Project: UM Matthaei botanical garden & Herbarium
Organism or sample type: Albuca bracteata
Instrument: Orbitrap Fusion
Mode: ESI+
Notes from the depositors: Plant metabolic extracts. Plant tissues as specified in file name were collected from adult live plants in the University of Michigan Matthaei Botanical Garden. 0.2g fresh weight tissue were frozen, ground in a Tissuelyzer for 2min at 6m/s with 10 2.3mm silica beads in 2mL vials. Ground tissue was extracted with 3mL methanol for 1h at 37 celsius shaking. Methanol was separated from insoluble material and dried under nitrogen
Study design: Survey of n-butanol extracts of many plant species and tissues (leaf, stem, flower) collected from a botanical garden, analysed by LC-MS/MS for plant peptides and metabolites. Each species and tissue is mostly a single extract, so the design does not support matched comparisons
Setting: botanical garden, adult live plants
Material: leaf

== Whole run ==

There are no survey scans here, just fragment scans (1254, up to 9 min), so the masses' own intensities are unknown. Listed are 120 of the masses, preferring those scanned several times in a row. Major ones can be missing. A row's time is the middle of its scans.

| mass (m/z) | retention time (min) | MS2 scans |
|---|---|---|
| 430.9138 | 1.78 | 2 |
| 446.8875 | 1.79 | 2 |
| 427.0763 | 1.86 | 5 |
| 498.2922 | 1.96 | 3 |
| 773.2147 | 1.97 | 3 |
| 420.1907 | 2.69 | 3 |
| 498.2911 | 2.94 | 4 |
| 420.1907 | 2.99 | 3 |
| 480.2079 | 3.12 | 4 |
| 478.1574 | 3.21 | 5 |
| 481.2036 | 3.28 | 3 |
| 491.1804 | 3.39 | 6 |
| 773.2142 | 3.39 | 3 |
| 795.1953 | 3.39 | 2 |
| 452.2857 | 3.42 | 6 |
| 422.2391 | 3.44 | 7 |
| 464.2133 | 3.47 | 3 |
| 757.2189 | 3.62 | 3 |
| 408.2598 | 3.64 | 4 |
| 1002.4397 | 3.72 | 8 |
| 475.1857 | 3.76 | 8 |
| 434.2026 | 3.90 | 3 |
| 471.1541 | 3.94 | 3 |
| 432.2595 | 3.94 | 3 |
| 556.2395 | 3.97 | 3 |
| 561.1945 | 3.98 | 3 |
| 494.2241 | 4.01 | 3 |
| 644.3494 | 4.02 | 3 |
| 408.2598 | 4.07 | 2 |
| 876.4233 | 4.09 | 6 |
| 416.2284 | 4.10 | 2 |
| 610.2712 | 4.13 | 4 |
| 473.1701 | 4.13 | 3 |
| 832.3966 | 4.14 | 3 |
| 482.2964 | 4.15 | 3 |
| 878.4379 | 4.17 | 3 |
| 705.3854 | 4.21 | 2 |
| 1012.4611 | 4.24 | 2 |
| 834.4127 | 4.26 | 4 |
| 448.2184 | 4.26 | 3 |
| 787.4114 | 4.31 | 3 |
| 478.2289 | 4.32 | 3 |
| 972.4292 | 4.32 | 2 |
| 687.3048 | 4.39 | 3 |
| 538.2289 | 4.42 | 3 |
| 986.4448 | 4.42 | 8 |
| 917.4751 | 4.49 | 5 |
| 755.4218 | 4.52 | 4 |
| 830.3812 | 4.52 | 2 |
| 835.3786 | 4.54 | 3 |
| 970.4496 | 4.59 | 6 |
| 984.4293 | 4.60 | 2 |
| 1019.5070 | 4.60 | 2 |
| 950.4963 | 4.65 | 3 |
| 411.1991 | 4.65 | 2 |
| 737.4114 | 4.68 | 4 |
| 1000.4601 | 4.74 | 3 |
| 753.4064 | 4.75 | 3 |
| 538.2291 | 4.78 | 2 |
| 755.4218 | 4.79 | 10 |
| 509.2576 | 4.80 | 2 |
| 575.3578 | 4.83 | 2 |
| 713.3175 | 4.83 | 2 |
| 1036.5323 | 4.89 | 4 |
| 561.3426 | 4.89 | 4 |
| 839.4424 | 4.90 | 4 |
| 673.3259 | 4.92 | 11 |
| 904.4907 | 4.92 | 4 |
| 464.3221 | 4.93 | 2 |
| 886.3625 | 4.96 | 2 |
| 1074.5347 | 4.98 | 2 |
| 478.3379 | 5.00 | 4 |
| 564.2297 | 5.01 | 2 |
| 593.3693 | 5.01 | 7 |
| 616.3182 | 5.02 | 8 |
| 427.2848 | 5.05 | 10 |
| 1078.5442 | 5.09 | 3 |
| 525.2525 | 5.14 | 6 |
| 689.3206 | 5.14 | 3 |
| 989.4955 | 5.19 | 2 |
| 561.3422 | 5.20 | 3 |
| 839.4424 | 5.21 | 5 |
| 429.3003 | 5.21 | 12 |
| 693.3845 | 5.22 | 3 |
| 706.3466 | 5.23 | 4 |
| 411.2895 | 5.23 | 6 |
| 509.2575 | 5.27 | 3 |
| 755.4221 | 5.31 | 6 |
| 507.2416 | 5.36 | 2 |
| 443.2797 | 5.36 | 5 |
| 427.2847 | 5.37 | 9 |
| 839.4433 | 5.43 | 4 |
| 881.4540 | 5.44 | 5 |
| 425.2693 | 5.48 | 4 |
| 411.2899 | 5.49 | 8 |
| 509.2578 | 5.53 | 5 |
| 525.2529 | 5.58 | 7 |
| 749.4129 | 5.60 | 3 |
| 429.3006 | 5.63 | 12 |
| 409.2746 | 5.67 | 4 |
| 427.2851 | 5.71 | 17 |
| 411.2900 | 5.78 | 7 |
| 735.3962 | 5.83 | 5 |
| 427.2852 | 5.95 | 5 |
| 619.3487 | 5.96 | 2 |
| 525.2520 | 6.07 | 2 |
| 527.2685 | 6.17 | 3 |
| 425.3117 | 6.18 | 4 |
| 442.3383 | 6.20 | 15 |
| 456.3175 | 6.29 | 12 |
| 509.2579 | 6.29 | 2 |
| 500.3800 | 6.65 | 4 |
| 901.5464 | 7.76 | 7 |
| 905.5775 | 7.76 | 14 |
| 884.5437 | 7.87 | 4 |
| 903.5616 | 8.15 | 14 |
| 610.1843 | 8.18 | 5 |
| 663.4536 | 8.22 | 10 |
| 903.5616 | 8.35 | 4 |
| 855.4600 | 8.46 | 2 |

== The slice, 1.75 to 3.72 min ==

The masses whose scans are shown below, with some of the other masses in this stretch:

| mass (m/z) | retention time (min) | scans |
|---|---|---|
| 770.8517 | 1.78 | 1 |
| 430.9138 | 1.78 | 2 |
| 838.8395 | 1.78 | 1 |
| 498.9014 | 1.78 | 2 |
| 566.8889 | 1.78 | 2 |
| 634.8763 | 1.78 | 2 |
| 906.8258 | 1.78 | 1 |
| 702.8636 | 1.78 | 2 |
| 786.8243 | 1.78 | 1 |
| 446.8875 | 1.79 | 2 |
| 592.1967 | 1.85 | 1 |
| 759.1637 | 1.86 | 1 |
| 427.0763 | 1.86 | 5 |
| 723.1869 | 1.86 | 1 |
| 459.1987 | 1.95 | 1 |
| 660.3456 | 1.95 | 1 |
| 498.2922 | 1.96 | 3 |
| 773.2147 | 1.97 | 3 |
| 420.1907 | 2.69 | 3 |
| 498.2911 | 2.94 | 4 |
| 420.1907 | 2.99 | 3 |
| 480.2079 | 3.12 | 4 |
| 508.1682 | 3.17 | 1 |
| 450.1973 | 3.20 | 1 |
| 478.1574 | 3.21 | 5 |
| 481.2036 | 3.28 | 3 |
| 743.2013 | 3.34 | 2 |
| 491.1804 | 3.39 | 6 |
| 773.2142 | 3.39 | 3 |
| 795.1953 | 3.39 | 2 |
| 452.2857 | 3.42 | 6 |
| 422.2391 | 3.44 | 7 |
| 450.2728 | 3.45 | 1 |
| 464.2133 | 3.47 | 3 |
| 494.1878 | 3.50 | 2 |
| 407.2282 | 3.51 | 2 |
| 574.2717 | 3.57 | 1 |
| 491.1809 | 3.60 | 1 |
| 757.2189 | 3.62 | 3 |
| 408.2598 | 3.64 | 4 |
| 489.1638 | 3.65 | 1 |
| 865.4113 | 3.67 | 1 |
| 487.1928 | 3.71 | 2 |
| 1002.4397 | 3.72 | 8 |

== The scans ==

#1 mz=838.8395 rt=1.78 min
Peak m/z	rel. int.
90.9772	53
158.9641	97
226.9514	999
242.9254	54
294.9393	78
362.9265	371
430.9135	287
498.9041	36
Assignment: Reads as salt cluster ion. (p = 0.89)

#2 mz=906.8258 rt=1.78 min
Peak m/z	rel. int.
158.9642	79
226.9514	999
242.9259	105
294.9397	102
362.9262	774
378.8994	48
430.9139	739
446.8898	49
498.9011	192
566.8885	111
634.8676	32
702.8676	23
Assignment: Reads as salt cluster ion. (p = 0.90)

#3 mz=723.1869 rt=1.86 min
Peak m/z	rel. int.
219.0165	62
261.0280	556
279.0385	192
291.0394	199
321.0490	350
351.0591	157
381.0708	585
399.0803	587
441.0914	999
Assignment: Precursor loses C12H20O10 to 399.0803. Tentative formulas, best first: C22H43O24S+ 0.50; C23H39N4O20S+ 0.49. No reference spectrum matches.

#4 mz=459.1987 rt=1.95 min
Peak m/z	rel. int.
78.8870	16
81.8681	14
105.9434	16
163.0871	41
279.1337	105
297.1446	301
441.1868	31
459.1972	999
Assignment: Precursor loses H2O to 441.1868, C6H10O5 to 297.1446. Tentative formulas, best first: C20H31N2O10+ 0.23. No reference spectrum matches.

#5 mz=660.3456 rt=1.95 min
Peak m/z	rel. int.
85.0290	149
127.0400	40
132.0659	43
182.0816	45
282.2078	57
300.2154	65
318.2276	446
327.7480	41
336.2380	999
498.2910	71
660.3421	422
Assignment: Precursor loses C12H20O10 to 336.2380. Low-mass fragments fit 85.0290 C4H5O2+. Formula: undetermined. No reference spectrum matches.

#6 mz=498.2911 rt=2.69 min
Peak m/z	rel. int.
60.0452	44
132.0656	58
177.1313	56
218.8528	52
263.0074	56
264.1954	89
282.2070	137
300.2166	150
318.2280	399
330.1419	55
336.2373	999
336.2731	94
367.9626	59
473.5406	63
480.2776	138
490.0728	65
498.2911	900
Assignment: Likely formula C22H43NO11 ([M+H]+, ion C22H44NO11+). (p = 0.95).
Annotated peaks: 60.0452 C2H6NO+; 132.0656 C5H10NO3+; 264.1954 C16H26NO2+; 300.2166 C16H30NO4+; 318.2280 C16H32NO5+; 336.2373 C16H34NO6+; 336.2731 C17H38NO5+; 498.2911 C22H44NO11+ precursor

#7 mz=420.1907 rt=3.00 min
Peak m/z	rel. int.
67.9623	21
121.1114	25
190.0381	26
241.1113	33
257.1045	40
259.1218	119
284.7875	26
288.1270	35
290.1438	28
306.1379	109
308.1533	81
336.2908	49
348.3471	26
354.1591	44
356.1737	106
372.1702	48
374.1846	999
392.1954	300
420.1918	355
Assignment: Precursor loses CO to 392.1954, CH2O2 to 374.1846, CH2O2 + H2O to 356.1737. Formula: undetermined. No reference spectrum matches.

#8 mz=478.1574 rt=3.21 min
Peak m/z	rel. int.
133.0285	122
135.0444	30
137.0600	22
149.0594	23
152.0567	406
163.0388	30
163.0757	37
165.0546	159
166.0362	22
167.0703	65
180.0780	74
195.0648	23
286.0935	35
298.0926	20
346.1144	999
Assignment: Precursor loses C5H8O4 to 346.1144. Formula: undetermined. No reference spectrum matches.

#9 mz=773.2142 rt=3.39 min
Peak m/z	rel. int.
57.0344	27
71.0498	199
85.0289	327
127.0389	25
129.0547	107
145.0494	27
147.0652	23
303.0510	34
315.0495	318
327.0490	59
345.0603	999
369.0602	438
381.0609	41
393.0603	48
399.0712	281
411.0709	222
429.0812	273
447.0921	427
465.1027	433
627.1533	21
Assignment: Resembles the [M+H]+ spectrum of a known compound (CC1OC(OC2C(c3c(O)cc(OC4OC(CO)C(O)C(O)C4O)c4c(=O)cc(-c5ccc(O)cc5)oc34)OC(CO)C(O)C2O)C(O)C(O)C1O, m/z 741.2237); the precursor differs by +O2. Likely C33H40O21, observed as [M+H]+. The formula is firmer than the structure.
Annotated peaks: 71.0498 C4H7O+; 85.0289 C4H5O2+; 127.0389 C6H7O3+; 303.0510 C15H11O7+; 315.0495 C16H11O7+; 327.0490 C17H11O7+; 345.0603 C17H13O8+; 369.0602 C19H13O8+; 381.0609 C20H13O8+; 399.0712 C20H15O9+; 411.0709 C21H15O9+; 429.0812 C21H17O10+; 447.0921 C21H19O11+; 465.1027 C21H21O12+

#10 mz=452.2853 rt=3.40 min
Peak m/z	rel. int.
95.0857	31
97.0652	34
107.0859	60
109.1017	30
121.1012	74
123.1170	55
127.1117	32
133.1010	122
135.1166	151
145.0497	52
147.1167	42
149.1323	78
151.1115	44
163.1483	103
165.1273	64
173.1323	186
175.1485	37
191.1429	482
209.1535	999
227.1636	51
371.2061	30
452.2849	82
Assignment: Likely formula C21H38O9 ([M+NH4]+, ion C21H42NO9+). (p = 0.87).
Annotated peaks: 107.0859 C8H11+; 121.1012 C9H13+; 123.1170 C9H15+; 133.1010 C10H13+; 135.1166 C10H15+; 145.0497 C6H9O4+; 147.1167 C11H15+; 149.1323 C11H17+; 151.1115 C10H15O+; 163.1483 C12H19+; 165.1273 C11H17O+; 173.1323 C13H17+; 191.1429 C13H19O+; 209.1535 C13H21O2+; 227.1636 C13H23O3+; 452.2849 C21H42NO9+ precursor

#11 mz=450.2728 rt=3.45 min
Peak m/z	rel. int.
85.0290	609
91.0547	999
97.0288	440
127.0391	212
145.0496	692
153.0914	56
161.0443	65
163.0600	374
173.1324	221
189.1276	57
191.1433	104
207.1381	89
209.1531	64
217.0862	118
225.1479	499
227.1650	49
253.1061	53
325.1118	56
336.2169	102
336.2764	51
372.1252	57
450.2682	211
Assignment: Low-mass fragments fit 173.1324 C13H17+, 127.0391 C6H7O3+, 97.0288 C5H5O2+, 91.0547 C7H7+, 85.0290 C4H5O2+. Possible markers: 91.0547 (benzyl or tropylium). Formula: undetermined. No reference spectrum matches.

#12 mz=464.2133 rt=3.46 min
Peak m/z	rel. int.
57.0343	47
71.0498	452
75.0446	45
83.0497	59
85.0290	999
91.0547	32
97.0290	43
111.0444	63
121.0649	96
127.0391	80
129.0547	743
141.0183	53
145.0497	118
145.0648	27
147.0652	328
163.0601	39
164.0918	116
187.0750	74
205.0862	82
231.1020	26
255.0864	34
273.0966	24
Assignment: Likely formula C20H30O11 ([M+NH4]+, ion C20H34NO11+). (p = 1.00). Likely class: Organooxygen compounds.
Annotated peaks: 57.0343 C3H5O+; 71.0498 C4H7O+; 75.0446 C3H7O2+; 83.0497 C5H7O+; 85.0290 C4H5O2+; 97.0290 C5H5O2+; 111.0444 C6H7O2+; 121.0649 C8H9O+; 127.0391 C6H7O3+; 129.0547 C6H9O3+; 141.0183 C6H5O4+; 145.0497 C6H9O4+; 147.0652 C6H11O4+; 164.0918 C6H14NO4+; 187.0750 C12H11O2+; 205.0862 C12H13O3+
Ranked candidates for C20H30O11 [M+NH4]+: crosatoside B, CC1OC(OC2C(OCCc3ccc(O)cc3)OC(CO)C(O)C2O)C(O)C(O)C1O (8%); CC1OC(OCC2OC(Oc3ccc(CCO)cc3)C(O)C(O)C2O)C(O)C(O)C1O (7%); CC1OC(OCC2OC(OCCc3ccc(O)cc3)C(O)C(O)C2O)C(O)C(O)C1O (5%); not listed (80%)

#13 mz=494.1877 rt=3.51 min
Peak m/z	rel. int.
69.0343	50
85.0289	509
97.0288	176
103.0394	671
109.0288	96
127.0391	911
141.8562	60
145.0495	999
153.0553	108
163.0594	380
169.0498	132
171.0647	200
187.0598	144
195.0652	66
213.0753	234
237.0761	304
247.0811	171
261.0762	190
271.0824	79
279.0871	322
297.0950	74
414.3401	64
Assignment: Likely formula C20H28O13 ([M+NH4]+, ion C20H32NO13+). (p = 0.99). Likely class: Saccharolipids.
Annotated peaks: 69.0343 C4H5O+; 85.0289 C4H5O2+; 97.0288 C5H5O2+; 103.0394 C4H7O3+; 109.0288 C6H5O2+; 127.0391 C6H7O3+; 145.0495 C6H9O4+; 153.0553 C8H9O3+; 163.0594 C6H11O5+; 169.0498 C8H9O4+; 171.0647 C8H11O4+; 187.0598 C8H11O5+; 195.0652 C10H11O4+; 213.0753 C10H13O5+; 237.0761 C12H13O5+; 247.0811 C10H15O7+; 261.0762 C14H13O5+; 271.0824 C12H15O7+

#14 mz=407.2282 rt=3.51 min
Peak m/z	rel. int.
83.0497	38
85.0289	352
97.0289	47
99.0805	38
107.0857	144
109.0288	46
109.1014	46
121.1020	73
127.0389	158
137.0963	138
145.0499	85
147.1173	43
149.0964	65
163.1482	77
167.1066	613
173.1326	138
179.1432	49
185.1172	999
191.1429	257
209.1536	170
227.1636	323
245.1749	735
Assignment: Likely formula C19H34O9 ([M+H]+, ion C19H35O9+). (p = 0.96).
Annotated peaks: 85.0289 C4H5O2+; 97.0289 C5H5O2+; 107.0857 C8H11+; 109.0288 C6H5O2+; 109.1014 C8H13+; 121.1020 C9H13+; 127.0389 C6H7O3+; 137.0963 C9H13O+; 145.0499 C6H9O4+; 147.1173 C11H15+; 149.0964 C10H13O+; 163.1482 C12H19+; 167.1066 C10H15O2+; 173.1326 C13H17+; 179.1432 C12H19O+; 185.1172 C10H17O3+; 191.1429 C13H19O+; 209.1536 C13H21O2+; 227.1636 C13H23O3+; 245.1749 C13H25O4+

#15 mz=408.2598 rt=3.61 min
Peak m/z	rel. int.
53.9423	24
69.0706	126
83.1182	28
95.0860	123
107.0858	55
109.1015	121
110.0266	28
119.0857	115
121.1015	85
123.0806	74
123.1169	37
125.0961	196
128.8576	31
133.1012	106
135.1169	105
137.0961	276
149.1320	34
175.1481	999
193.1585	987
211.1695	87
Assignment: Likely formula C19H34O8 ([M+NH4]+, ion C19H38NO8+). (p = 0.98).
Annotated peaks: 69.0706 C5H9+; 95.0860 C7H11+; 107.0858 C8H11+; 109.1015 C8H13+; 119.0857 C9H11+; 121.1015 C9H13+; 123.0806 C8H11O+; 125.0961 C8H13O+; 133.1012 C10H13+; 135.1169 C10H15+; 137.0961 C9H13O+; 175.1481 C13H19+; 193.1585 C13H21O+; 211.1695 C13H23O2+

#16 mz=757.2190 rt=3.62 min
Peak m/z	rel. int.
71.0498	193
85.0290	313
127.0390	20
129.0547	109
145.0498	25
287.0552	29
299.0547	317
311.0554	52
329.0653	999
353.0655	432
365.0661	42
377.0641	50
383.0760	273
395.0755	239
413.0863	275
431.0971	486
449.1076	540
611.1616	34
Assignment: The ion is C33H41O20+. (p = 1.00). Likely class: Flavonoids.
Annotated peaks: 71.0498 C4H7O+; 85.0290 C4H5O2+; 129.0547 C6H9O3+; 299.0547 C16H11O6+; 311.0554 C17H11O6+; 329.0653 C17H13O7+; 353.0655 C19H13O7+; 365.0661 C20H13O7+; 377.0641 C21H13O7+; 383.0760 C20H15O8+; 395.0755 C21H15O8+; 413.0863 C21H17O9+; 431.0971 C21H19O10+; 449.1076 C21H21O11+

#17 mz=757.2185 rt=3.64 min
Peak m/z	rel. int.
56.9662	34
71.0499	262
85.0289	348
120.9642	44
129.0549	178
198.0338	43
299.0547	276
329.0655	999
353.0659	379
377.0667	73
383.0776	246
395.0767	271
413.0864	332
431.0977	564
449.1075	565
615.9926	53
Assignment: The ion is C33H41O20+. (p = 1.00). Likely class: Flavonoids.
Annotated peaks: 71.0499 C4H7O+; 85.0289 C4H5O2+; 129.0549 C6H9O3+; 299.0547 C16H11O6+; 329.0655 C17H13O7+; 353.0659 C19H13O7+; 377.0667 C21H13O7+; 383.0776 C20H15O8+; 395.0767 C21H15O8+; 413.0864 C21H17O9+; 431.0977 C21H19O10+; 449.1075 C21H21O11+

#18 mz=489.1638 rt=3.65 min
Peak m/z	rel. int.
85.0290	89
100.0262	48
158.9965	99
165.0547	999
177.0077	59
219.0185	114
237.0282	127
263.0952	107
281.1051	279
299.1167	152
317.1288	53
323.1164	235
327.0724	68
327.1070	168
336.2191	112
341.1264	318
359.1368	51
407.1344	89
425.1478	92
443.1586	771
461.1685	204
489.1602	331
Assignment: Precursor loses CO to 461.1685, CH2O2 to 443.1586. Low-mass fragments fit 85.0290 C4H5O2+. Formula: undetermined. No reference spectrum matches.

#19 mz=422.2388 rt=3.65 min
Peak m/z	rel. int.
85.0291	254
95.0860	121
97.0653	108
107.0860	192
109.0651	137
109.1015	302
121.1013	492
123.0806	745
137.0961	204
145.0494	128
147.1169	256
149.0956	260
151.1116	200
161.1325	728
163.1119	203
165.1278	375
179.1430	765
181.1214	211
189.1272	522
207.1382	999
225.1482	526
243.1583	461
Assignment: Likely formula C19H32O9 ([M+NH4]+, ion C19H36NO9+). (p = 0.98).
Annotated peaks: 85.0291 C4H5O2+; 95.0860 C7H11+; 97.0653 C6H9O+; 107.0860 C8H11+; 109.0651 C7H9O+; 109.1015 C8H13+; 121.1013 C9H13+; 123.0806 C8H11O+; 137.0961 C9H13O+; 145.0494 C6H9O4+; 147.1169 C11H15+; 149.0956 C10H13O+; 151.1116 C10H15O+; 161.1325 C12H17+; 163.1119 C11H15O+; 165.1278 C11H17O+; 179.1430 C12H19O+; 181.1214 C11H17O2+; 189.1272 C13H17O+; 207.1382 C13H19O2+; 225.1482 C13H21O3+; 243.1583 C13H23O4+

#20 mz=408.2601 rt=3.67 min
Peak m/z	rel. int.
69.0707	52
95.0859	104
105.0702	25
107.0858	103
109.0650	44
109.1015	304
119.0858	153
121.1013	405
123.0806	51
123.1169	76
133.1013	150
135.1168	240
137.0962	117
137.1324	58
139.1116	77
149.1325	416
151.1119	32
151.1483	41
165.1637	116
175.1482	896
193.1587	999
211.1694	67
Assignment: Likely formula C19H34O8 ([M+NH4]+, ion C19H38NO8+). (p = 0.98).
Annotated peaks: 69.0707 C5H9+; 95.0859 C7H11+; 107.0858 C8H11+; 109.0650 C7H9O+; 109.1015 C8H13+; 119.0858 C9H11+; 121.1013 C9H13+; 123.0806 C8H11O+; 123.1169 C9H15+; 133.1013 C10H13+; 135.1168 C10H15+; 137.0962 C9H13O+; 137.1324 C10H17+; 139.1116 C9H15O+; 149.1325 C11H17+; 151.1483 C11H19+; 165.1637 C12H21+; 175.1482 C13H19+; 193.1587 C13H21O+; 211.1694 C13H23O2+

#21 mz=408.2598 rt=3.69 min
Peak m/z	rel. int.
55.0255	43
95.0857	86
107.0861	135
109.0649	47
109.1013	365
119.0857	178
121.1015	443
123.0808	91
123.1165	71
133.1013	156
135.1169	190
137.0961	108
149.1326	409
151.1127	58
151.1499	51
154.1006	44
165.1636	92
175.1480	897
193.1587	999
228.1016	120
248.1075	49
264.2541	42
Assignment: Likely formula C19H34O8 ([M+NH4]+, ion C19H38NO8+). (p = 0.96).
Annotated peaks: 95.0857 C7H11+; 107.0861 C8H11+; 109.0649 C7H9O+; 109.1013 C8H13+; 119.0857 C9H11+; 121.1015 C9H13+; 123.0808 C8H11O+; 123.1165 C9H15+; 133.1013 C10H13+; 135.1169 C10H15+; 137.0961 C9H13O+; 149.1326 C11H17+; 151.1127 C10H15O+; 165.1636 C12H21+; 175.1480 C13H19+; 193.1587 C13H21O+

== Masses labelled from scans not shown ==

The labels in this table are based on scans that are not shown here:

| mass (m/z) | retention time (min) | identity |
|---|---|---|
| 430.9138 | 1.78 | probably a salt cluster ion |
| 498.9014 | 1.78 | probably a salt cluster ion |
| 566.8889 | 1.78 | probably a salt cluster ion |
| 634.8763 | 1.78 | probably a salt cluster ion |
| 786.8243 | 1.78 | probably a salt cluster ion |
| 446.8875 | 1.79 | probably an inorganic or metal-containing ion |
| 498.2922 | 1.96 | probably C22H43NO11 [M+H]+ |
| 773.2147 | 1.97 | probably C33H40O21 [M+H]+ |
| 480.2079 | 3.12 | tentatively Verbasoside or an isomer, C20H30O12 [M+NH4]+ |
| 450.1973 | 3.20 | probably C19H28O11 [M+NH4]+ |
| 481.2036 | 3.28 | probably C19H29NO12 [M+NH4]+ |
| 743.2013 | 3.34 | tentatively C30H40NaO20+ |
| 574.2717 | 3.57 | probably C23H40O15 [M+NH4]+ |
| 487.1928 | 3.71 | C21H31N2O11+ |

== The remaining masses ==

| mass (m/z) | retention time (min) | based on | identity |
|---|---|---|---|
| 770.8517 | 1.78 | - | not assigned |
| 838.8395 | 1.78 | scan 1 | probably a salt cluster ion |
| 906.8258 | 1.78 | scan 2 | probably a salt cluster ion |
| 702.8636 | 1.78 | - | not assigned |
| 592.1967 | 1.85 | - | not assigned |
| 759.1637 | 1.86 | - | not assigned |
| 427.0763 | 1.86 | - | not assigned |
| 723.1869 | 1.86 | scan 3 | not assigned |
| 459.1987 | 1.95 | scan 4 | not assigned |
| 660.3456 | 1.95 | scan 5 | not assigned |
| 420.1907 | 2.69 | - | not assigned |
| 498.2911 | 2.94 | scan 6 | probably C22H43NO11 [M+H]+ |
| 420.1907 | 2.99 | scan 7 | not assigned |
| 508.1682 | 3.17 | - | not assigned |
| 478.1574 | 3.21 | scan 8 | not assigned |
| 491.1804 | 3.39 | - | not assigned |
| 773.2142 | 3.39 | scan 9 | probably C33H40O21 [M+H]+ |
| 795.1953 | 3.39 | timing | probably [M+Na]+ of the molecule that gives 773.2142 (C33H40O21) |
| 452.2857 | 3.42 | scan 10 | probably C21H38O9 [M+NH4]+ |
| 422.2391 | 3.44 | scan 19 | probably C19H32O9 [M+NH4]+ |
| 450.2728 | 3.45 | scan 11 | not assigned |
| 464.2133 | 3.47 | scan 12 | probably C20H30O11 [M+NH4]+ |
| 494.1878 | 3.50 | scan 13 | probably C20H28O13 [M+NH4]+ |
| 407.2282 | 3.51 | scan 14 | probably C19H34O9 [M+H]+ |
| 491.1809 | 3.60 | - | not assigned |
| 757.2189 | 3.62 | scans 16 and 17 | C33H41O20+ |
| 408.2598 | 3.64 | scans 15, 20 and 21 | probably C19H34O8 [M+NH4]+ |
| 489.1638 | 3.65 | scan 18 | not assigned |
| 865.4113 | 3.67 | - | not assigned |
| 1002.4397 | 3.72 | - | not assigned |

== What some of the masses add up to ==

- At 3.39 min, 2 masses probably come from one molecule, C33H40O21: 773.2142 [M+H]+ and 795.1953 [M+Na]+.